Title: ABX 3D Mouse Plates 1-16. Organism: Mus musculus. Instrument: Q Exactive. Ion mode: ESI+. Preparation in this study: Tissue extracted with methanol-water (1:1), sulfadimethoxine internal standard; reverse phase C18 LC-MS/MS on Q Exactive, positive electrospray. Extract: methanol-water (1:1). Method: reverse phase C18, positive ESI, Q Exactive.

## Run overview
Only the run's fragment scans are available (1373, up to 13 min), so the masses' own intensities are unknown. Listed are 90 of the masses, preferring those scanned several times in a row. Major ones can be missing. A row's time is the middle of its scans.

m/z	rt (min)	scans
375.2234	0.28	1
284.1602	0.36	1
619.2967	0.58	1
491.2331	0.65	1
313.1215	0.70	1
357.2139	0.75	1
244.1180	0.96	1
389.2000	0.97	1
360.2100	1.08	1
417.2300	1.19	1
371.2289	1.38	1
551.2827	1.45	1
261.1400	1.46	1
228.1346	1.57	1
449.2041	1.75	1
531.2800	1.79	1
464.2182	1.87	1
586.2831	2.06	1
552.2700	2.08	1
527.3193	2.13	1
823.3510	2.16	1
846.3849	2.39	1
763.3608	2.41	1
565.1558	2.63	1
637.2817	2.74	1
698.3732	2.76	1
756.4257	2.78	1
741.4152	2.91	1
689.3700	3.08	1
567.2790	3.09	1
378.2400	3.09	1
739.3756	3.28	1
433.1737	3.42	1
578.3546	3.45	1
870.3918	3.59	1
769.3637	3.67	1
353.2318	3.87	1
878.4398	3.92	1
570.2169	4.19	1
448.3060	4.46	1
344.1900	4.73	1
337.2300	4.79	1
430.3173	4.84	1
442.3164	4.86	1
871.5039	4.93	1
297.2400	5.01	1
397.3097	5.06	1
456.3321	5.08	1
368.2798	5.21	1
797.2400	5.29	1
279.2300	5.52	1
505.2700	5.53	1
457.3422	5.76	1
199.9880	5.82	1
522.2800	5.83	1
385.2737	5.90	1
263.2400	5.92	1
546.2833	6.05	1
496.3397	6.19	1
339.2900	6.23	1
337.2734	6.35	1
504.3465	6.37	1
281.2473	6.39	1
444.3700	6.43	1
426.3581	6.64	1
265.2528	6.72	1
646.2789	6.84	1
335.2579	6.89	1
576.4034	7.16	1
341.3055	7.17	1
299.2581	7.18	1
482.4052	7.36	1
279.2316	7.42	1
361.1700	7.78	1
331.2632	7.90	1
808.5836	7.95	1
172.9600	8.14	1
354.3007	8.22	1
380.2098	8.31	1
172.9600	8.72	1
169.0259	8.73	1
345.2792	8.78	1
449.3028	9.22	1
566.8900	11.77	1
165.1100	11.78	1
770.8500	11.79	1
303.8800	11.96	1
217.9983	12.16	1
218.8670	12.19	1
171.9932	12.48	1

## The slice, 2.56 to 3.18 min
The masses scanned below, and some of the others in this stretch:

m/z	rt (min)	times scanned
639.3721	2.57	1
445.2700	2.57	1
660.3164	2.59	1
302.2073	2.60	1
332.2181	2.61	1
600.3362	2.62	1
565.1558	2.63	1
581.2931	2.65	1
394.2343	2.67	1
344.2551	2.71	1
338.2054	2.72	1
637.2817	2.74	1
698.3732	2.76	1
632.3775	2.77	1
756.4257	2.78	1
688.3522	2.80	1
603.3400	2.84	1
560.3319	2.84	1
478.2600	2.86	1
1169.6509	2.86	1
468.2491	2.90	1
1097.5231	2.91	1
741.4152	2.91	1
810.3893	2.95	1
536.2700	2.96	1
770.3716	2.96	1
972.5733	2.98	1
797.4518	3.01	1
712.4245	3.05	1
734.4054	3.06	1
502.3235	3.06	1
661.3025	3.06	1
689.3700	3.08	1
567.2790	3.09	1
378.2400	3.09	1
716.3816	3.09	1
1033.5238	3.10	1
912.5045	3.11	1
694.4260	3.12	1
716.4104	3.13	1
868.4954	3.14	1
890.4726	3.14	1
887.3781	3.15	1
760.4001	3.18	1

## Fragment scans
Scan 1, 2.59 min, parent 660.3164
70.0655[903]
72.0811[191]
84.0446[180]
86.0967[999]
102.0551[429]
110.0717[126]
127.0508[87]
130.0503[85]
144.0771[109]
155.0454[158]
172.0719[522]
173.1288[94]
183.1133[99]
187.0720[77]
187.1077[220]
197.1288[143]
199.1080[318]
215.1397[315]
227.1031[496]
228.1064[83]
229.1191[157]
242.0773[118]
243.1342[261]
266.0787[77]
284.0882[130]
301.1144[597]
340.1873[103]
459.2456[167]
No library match. Tentative formulas, best first: C30H50N3O11S+ 0.17. Small ions: 173.1288 C8H17N2O2+, 172.0719 C6H10N3O3+, 155.0454 C6H7N2O3+, 144.0771 C5H10N3O2+, 130.0503 C5H8NO3+, 127.0508 C5H7N2O2+, 110.0717 C5H8N3+, 102.0551 C4H8NO2+, 86.0967 C5H12N+, 84.0446 C4H6NO+, 72.0811 C4H10N+, 70.0655 C4H8N+.

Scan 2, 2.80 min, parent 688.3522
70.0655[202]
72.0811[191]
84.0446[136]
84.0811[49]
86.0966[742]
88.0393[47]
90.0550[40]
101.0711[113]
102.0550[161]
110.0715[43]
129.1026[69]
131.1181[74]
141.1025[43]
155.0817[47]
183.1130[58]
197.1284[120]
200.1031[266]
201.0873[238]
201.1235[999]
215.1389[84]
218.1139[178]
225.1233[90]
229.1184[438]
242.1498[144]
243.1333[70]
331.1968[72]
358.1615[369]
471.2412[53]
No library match. Formula: undetermined. Small ions: 131.1181 C6H15N2O+, 129.1026 C6H13N2O+, 102.0550 C4H8NO2+, 101.0711 C4H9N2O+, 86.0966 C5H12N+, 84.0446 C4H6NO+, 72.0811 C4H10N+, 70.0655 C4H8N+.

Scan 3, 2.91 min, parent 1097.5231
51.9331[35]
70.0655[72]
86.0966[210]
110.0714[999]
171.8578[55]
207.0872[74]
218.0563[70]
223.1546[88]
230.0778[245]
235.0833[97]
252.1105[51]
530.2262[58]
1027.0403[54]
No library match. Formula: undetermined. Small ions: 110.0714 C5H8N3+, 86.0966 C5H12N+, 70.0655 C4H8N+.

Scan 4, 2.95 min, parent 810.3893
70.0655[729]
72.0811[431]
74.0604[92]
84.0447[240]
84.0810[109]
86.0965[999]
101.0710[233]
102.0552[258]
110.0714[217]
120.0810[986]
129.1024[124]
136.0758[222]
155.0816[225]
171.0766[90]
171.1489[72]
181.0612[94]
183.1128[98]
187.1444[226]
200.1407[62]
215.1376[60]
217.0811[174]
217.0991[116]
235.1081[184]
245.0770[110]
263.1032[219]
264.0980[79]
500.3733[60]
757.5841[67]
Ion formula probably C36H56N7O14+. Estimated probability 0.55.
Fragment ions:
264.0980: C12H14N3O4+
263.1032: C13H15N2O4+
245.0770: C9H13N2O6+
235.1081: C12H15N2O3+
217.0811: C6H11N5O4+•
187.1444: C9H19N2O2+
183.1128: C9H15N2O2+
181.0612: C8H9N2O3+
171.1489: C9H19N2O+
171.0766: C7H11N2O3+
155.0816: C7H11N2O2+
136.0758: C8H10NO+
129.1024: C6H13N2O+
120.0810: C8H10N+
110.0714: C5H8N3+
102.0552: C4H8NO2+
101.0710: C4H9N2O+
86.0965: C5H12N+
84.0810: C5H10N+
84.0447: C4H6NO+
74.0604: C3H8NO+
72.0811: C4H10N+
70.0655: C4H8N+

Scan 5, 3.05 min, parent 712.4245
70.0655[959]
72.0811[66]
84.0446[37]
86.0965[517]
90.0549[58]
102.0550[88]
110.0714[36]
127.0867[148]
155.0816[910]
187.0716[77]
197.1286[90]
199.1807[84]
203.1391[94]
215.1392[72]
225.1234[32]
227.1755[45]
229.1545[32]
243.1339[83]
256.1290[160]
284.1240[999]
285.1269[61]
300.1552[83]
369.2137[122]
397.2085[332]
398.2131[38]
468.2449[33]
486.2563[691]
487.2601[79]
C33H58N7O10+; most likely C33H57N7O10 as [M+H]+. No structure assigned. Estimated probability 0.86.
Fragment ions:
486.2563: C21H36N5O8+
300.1552: C13H22N3O5+
284.1240: C12H18N3O5+
256.1290: C11H18N3O4+
243.1339: C11H19N2O4+
227.1755: C12H23N2O2+
215.1392: C10H19N2O3+
203.1391: C9H19N2O3+
199.1807: C11H23N2O+
197.1286: C10H17N2O2+
187.0716: C7H11N2O4+
155.0816: C7H11N2O2+
127.0867: C6H11N2O+
102.0550: C4H8NO2+
90.0549: C3H8NO2+
86.0965: C5H12N+
72.0811: C4H10N+
70.0655: C4H8N+

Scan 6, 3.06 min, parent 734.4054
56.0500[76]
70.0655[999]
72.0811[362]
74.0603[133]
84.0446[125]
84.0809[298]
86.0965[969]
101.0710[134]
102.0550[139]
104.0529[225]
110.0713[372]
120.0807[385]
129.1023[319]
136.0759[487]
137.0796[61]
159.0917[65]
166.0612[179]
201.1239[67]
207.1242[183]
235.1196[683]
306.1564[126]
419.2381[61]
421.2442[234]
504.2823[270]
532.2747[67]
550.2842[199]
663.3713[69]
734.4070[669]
Elutes with scan 5, and the two masses fit one molecule, C33H57N7O10, as [M+H]+ there and [M+Na]+ here. The ion is then C33H57N7NaO10+.
Fragment ions:
734.4070: C33H57N7NaO10+ (precursor)
306.1564: C14H20N5O3+
235.1196: C11H15N4O2+
207.1242: C10H15N4O+
201.1239: C9H17N2O3+
166.0612: C7H8N3O2+
159.0917: C10H11N2+
136.0759: C8H10NO+
129.1023: C6H13N2O+
120.0807: C8H10N+
110.0713: C5H8N3+
102.0550: C4H8NO2+
101.0710: C4H9N2O+
86.0965: C5H12N+
84.0809: C5H10N+
84.0446: C4H6NO+
74.0603: C3H8NO+
72.0811: C4H10N+
70.0655: C4H8N+
56.0500: C3H6N+

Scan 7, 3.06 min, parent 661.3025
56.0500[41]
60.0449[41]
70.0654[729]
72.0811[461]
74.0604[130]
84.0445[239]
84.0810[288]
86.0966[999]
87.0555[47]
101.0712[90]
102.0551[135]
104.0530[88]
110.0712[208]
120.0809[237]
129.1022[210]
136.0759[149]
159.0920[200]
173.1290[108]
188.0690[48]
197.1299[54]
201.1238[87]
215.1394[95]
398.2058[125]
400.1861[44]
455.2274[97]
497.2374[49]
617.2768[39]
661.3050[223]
Ion formula probably C30H46N4NaO11+. A better scan would help confirm this. Estimated probability 0.67.
Structure candidates for C30H46N4O11 [M+Na]+, most likely first:
CC(C)CC(NC(=O)C(NCC(=O)C(O)C(O)C(O)CO)C(C)O)C(=O)NC(Cc1ccccc1)C(=O)N1CCCC1C(=O)O (in silico), p=0.06
CC(C)CC(NC(=O)C1CCCN1C(=O)C(NCC(=O)C(O)C(O)C(O)CO)C(C)O)C(=O)NC(Cc1ccccc1)C(=O)O (in silico), p=0.05
something else, p=0.89
Fragment ions:
661.3050: C30H46N4NaO11+ (precursor)
398.2058: C20H29N3NaO4+
215.1394: C10H19N2O3+
201.1238: C9H17N2O3+
188.0690: C9H11NNaO2+
173.1290: C8H17N2O2+
159.0920: C10H11N2+
136.0759: C8H10NO+
129.1022: C6H13N2O+
120.0809: C8H10N+
110.0712: C5H8N3+
102.0551: C4H8NO2+
101.0712: C4H9N2O+
87.0555: C3H7N2O+
86.0966: C5H12N+
84.0810: C5H10N+
84.0445: C4H6NO+
74.0604: C3H8NO+
72.0811: C4H10N+
70.0654: C4H8N+
60.0449: C2H6NO+
56.0500: C3H6N+

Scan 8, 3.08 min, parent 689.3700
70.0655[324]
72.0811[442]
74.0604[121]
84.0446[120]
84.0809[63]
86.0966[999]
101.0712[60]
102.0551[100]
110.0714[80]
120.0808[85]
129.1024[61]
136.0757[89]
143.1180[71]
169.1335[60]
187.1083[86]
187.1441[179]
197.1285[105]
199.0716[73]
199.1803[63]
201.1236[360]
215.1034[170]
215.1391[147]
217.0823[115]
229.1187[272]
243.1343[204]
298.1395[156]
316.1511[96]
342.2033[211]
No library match. Tentative formulas, best first: C29H57N2O16+ 0.15. Small ions: 169.1335 C9H17N2O+, 143.1180 C7H15N2O+, 136.0757 C8H10NO+, 129.1024 C6H13N2O+, 120.0808 C8H10N+, 110.0714 C5H8N3+, 102.0551 C4H8NO2+, 101.0712 C4H9N2O+, 86.0966 C5H12N+, 84.0809 C5H10N+, 84.0446 C4H6NO+, 74.0604 C3H8NO+, 72.0811 C4H10N+, 70.0655 C4H8N+.

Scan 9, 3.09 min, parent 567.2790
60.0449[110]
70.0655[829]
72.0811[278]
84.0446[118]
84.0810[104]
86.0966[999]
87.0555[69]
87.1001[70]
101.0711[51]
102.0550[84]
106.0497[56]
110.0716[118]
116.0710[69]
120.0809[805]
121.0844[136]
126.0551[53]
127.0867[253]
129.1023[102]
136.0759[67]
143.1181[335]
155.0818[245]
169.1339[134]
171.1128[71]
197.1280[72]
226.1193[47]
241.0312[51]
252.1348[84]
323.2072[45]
Ion formula probably C28H40N4NaO7+. This ion alone may not settle the call. Estimated probability 0.89.
Fragment ions:
252.1348: C12H18N3O3+
226.1193: C10H16N3O3+
197.1280: C10H17N2O2+
171.1128: C8H15N2O2+
169.1339: C9H17N2O+
155.0818: C7H11N2O2+
143.1181: C7H15N2O+
136.0759: C8H10NO+
129.1023: C6H13N2O+
127.0867: C6H11N2O+
126.0551: C6H8NO2+
120.0809: C8H10N+
116.0710: C5H10NO2+
110.0716: C5H8N3+
106.0497: C3H8NO3+
102.0550: C4H8NO2+
101.0711: C4H9N2O+
87.0555: C3H7N2O+
86.0966: C5H12N+
84.0810: C5H10N+
84.0446: C4H6NO+
72.0811: C4H10N+
70.0655: C4H8N+
60.0449: C2H6NO+

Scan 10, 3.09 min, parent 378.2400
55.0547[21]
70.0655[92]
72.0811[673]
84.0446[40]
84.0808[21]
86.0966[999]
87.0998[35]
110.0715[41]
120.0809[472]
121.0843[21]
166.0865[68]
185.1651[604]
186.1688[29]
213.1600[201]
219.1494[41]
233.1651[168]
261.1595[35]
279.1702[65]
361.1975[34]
C20H32N3O4+; most likely C20H31N3O4 as [M+H]+. No structure assigned. Estimated probability 1.00. Class: Polypeptides.
Structure candidates for C20H31N3O4 [M+H]+, most likely first:
Val-Leu-Phe, CC(C)CC(NC(=O)C(N)C(C)C)C(=O)NC(Cc1ccccc1)C(=O)O, p=0.19
Val-Ile-Phe, CCC(C)C(NC(=O)C(N)C(C)C)C(=O)NC(Cc1ccccc1)C(=O)O, p=0.08
something else, p=0.73
Fragment ions:
279.1702: C15H23N2O3+ loss of C5H9NO
233.1651: C14H21N2O+
219.1494: C13H19N2O+
213.1600: C11H21N2O2+
185.1651: C10H21N2O+
166.0865: C9H12NO2+
120.0809: C8H10N+
110.0715: C5H8N3+
86.0966: C5H12N+
72.0811: C4H10N+
70.0655: C4H8N+

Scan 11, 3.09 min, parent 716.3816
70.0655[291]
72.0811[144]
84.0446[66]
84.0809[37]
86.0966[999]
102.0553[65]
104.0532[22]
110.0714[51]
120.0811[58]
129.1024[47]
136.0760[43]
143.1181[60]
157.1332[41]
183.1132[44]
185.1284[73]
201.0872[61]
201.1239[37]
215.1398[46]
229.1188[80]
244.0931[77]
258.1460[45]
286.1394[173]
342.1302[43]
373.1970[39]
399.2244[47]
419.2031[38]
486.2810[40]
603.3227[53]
C31H54N7O12+; most likely C31H53N7O12 as [M+H]+. No structure assigned. A better scan would help confirm this. Estimated probability 0.76.
Fragment ions:
486.2810: C23H40N3O8+
286.1394: C12H20N3O5+
244.0931: C9H14N3O5+
229.1188: C10H17N2O4+
215.1398: C10H19N2O3+
201.0872: C8H13N2O4+
185.1284: C9H17N2O2+
183.1132: C9H15N2O2+
157.1332: C8H17N2O+
143.1181: C7H15N2O+
136.0760: C8H10NO+
129.1024: C6H13N2O+
120.0811: C8H10N+
110.0714: C5H8N3+
102.0553: C4H8NO2+
86.0966: C5H12N+
84.0446: C4H6NO+
72.0811: C4H10N+
70.0655: C4H8N+

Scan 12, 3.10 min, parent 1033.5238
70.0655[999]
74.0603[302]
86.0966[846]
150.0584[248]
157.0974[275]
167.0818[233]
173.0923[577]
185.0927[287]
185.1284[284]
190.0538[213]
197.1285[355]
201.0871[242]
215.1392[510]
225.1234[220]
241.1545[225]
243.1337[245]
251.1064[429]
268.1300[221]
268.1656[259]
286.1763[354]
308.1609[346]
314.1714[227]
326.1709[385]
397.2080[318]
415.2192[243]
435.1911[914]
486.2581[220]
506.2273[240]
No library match. Formula: undetermined. Small ions: 173.0923 C7H13N2O3+, 167.0818 C8H11N2O2+, 157.0974 C7H13N2O2+, 86.0966 C5H12N+, 74.0603 C3H8NO+, 70.0655 C4H8N+.

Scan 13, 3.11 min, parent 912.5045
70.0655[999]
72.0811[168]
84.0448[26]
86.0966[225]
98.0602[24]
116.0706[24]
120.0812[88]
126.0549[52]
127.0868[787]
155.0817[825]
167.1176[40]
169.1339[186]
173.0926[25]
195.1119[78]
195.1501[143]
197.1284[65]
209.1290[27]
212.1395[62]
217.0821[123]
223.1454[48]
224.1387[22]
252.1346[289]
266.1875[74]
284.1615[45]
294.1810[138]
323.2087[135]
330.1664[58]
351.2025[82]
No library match. Formula: undetermined. Small ions: 169.1339 C9H17N2O+, 155.0817 C7H11N2O2+, 127.0868 C6H11N2O+, 126.0549 C6H8NO2+, 120.0812 C8H10N+, 86.0966 C5H12N+, 72.0811 C4H10N+, 70.0655 C4H8N+.

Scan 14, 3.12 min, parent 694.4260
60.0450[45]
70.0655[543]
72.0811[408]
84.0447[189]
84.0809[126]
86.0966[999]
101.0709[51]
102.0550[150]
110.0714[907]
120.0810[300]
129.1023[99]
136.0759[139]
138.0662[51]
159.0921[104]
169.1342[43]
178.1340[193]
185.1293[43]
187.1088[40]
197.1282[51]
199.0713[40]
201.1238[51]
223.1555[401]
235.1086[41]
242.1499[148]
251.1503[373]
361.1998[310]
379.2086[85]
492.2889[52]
C32H56N9O8+; most likely C32H55N9O8 as [M+H]+. No structure assigned. Estimated probability 0.89.
Fragment ions:
492.2889: C18H38N9O7+
251.1503: C12H19N4O2+
242.1499: C11H20N3O3+
235.1086: C12H15N2O3+
223.1555: C11H19N4O+
201.1238: C9H17N2O3+
197.1282: C10H17N2O2+
185.1293: C9H17N2O2+
178.1340: C10H16N3+
169.1342: C9H17N2O+
159.0921: C10H11N2+
138.0662: C6H8N3O+
136.0759: C8H10NO+
129.1023: C6H13N2O+
120.0810: C8H10N+
110.0714: C5H8N3+
102.0550: C4H8NO2+
101.0709: C4H9N2O+
86.0966: C5H12N+
84.0809: C5H10N+
84.0447: C4H6NO+
72.0811: C4H10N+
70.0655: C4H8N+
60.0450: C2H6NO+

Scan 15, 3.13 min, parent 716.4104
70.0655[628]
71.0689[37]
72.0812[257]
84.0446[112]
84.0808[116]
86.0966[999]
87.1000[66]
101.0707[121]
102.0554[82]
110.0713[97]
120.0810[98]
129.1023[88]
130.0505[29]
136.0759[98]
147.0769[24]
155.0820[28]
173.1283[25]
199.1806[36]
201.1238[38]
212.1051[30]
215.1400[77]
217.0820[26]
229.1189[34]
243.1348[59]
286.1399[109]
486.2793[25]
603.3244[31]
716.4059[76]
Comes out with scan 14, and together they fit one molecule, C32H55N9O8, as [M+H]+ there and [M+Na]+ here. Going by this scan only: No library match. Formula: undetermined. Small ions: 136.0759 C8H10NO+, 129.1023 C6H13N2O+, 120.0810 C8H10N+, 110.0713 C5H8N3+, 102.0554 C4H8NO2+, 101.0707 C4H9N2O+, 86.0966 C5H12N+, 84.0808 C5H10N+, 84.0446 C4H6NO+, 72.0812 C4H10N+, 70.0655 C4H8N+.

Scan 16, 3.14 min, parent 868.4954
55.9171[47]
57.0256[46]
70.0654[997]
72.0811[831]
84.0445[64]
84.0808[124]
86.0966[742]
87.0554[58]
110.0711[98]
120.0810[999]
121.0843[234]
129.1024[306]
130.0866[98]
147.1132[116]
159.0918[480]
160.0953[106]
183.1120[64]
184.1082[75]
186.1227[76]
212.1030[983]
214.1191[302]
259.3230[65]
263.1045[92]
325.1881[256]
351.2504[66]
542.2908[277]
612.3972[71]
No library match. Formula: undetermined. Small ions: 159.0918 C10H11N2+, 147.1132 C6H15N2O2+, 130.0866 C6H12NO2+, 129.1024 C6H13N2O+, 120.0810 C8H10N+, 110.0711 C5H8N3+, 87.0554 C3H7N2O+, 86.0966 C5H12N+, 84.0808 C5H10N+, 84.0445 C4H6NO+, 72.0811 C4H10N+, 70.0654 C4H8N+.

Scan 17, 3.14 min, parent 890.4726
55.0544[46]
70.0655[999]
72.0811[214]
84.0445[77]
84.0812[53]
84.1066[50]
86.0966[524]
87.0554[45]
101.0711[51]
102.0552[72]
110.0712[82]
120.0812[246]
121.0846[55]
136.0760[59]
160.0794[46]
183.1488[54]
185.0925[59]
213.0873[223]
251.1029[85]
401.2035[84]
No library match. Formula: undetermined. Small ions: 136.0760 C8H10NO+, 120.0812 C8H10N+, 110.0712 C5H8N3+, 102.0552 C4H8NO2+, 101.0711 C4H9N2O+, 86.0966 C5H12N+, 84.0812 C5H10N+, 84.0445 C4H6NO+, 72.0811 C4H10N+, 70.0655 C4H8N+.

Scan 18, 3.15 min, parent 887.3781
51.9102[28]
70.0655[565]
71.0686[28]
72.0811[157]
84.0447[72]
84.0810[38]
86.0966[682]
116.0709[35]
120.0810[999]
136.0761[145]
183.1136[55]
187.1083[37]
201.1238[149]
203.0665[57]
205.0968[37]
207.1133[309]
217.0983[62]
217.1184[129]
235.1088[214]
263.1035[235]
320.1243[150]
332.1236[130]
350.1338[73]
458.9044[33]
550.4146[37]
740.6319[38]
C40H55N8O15+; most likely C40H54N8O15 as [M+H]+. No structure assigned. Estimated probability 0.86.
Fragment ions:
332.1236: C16H18N3O5+
320.1243: C15H18N3O5+
235.1088: C12H15N2O3+
217.1184: C9H17N2O4+
217.0983: C12H13N2O2+
207.1133: C11H15N2O2+
203.0665: C7H11N2O5+
201.1238: C9H17N2O3+
183.1136: C9H15N2O2+
136.0761: C8H10NO+
120.0810: C8H10N+
86.0966: C5H12N+
84.0447: C4H6NO+
72.0811: C4H10N+
70.0655: C4H8N+

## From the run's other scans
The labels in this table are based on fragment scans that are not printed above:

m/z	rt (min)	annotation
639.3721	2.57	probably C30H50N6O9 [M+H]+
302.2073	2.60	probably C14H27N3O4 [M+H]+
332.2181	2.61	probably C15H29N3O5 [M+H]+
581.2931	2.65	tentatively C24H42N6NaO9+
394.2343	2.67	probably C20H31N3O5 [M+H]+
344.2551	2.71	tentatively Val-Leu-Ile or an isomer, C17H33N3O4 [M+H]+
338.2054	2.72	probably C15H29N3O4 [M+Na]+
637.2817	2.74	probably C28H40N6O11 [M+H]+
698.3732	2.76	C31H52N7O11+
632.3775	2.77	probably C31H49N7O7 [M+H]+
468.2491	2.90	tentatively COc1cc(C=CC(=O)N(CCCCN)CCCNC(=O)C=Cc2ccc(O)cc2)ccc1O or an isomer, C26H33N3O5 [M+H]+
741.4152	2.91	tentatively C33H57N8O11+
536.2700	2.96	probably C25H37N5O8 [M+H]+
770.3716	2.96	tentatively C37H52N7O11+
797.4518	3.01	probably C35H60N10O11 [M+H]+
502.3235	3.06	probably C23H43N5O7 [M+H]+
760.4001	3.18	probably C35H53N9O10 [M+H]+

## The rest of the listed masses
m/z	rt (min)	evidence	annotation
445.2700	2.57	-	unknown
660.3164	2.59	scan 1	unknown
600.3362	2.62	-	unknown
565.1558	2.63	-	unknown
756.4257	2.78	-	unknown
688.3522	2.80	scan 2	unknown
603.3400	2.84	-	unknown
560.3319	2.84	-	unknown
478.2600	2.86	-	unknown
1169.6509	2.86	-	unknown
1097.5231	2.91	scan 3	unknown
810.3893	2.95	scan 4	tentatively C36H56N7O14+
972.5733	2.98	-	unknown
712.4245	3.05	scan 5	probably C33H57N7O10 [M+H]+
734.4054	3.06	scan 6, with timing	probably [M+Na]+ of the molecule that gives 712.4245 (C33H57N7O10)
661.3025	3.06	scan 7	tentatively C30H46N4NaO11+
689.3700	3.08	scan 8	unknown
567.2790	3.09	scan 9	tentatively C28H40N4NaO7+
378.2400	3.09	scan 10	probably C20H31N3O4 [M+H]+
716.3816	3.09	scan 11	probably C31H53N7O12 [M+H]+
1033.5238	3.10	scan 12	unknown
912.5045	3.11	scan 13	unknown
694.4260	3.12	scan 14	probably C32H55N9O8 [M+H]+
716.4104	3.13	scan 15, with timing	probably [M+Na]+ of the molecule that gives 694.4260 (C32H55N9O8)
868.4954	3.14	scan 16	unknown
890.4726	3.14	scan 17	unknown
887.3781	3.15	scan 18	probably C40H54N8O15 [M+H]+

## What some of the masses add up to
- At 3.05 min, 2 masses probably come from one molecule, C33H57N7O10: 712.4245 [M+H]+ and 734.4054 [M+Na]+.
- At 3.12 min, 2 masses probably come from one molecule, C32H55N9O8: 694.4260 [M+H]+ and 716.4104 [M+Na]+.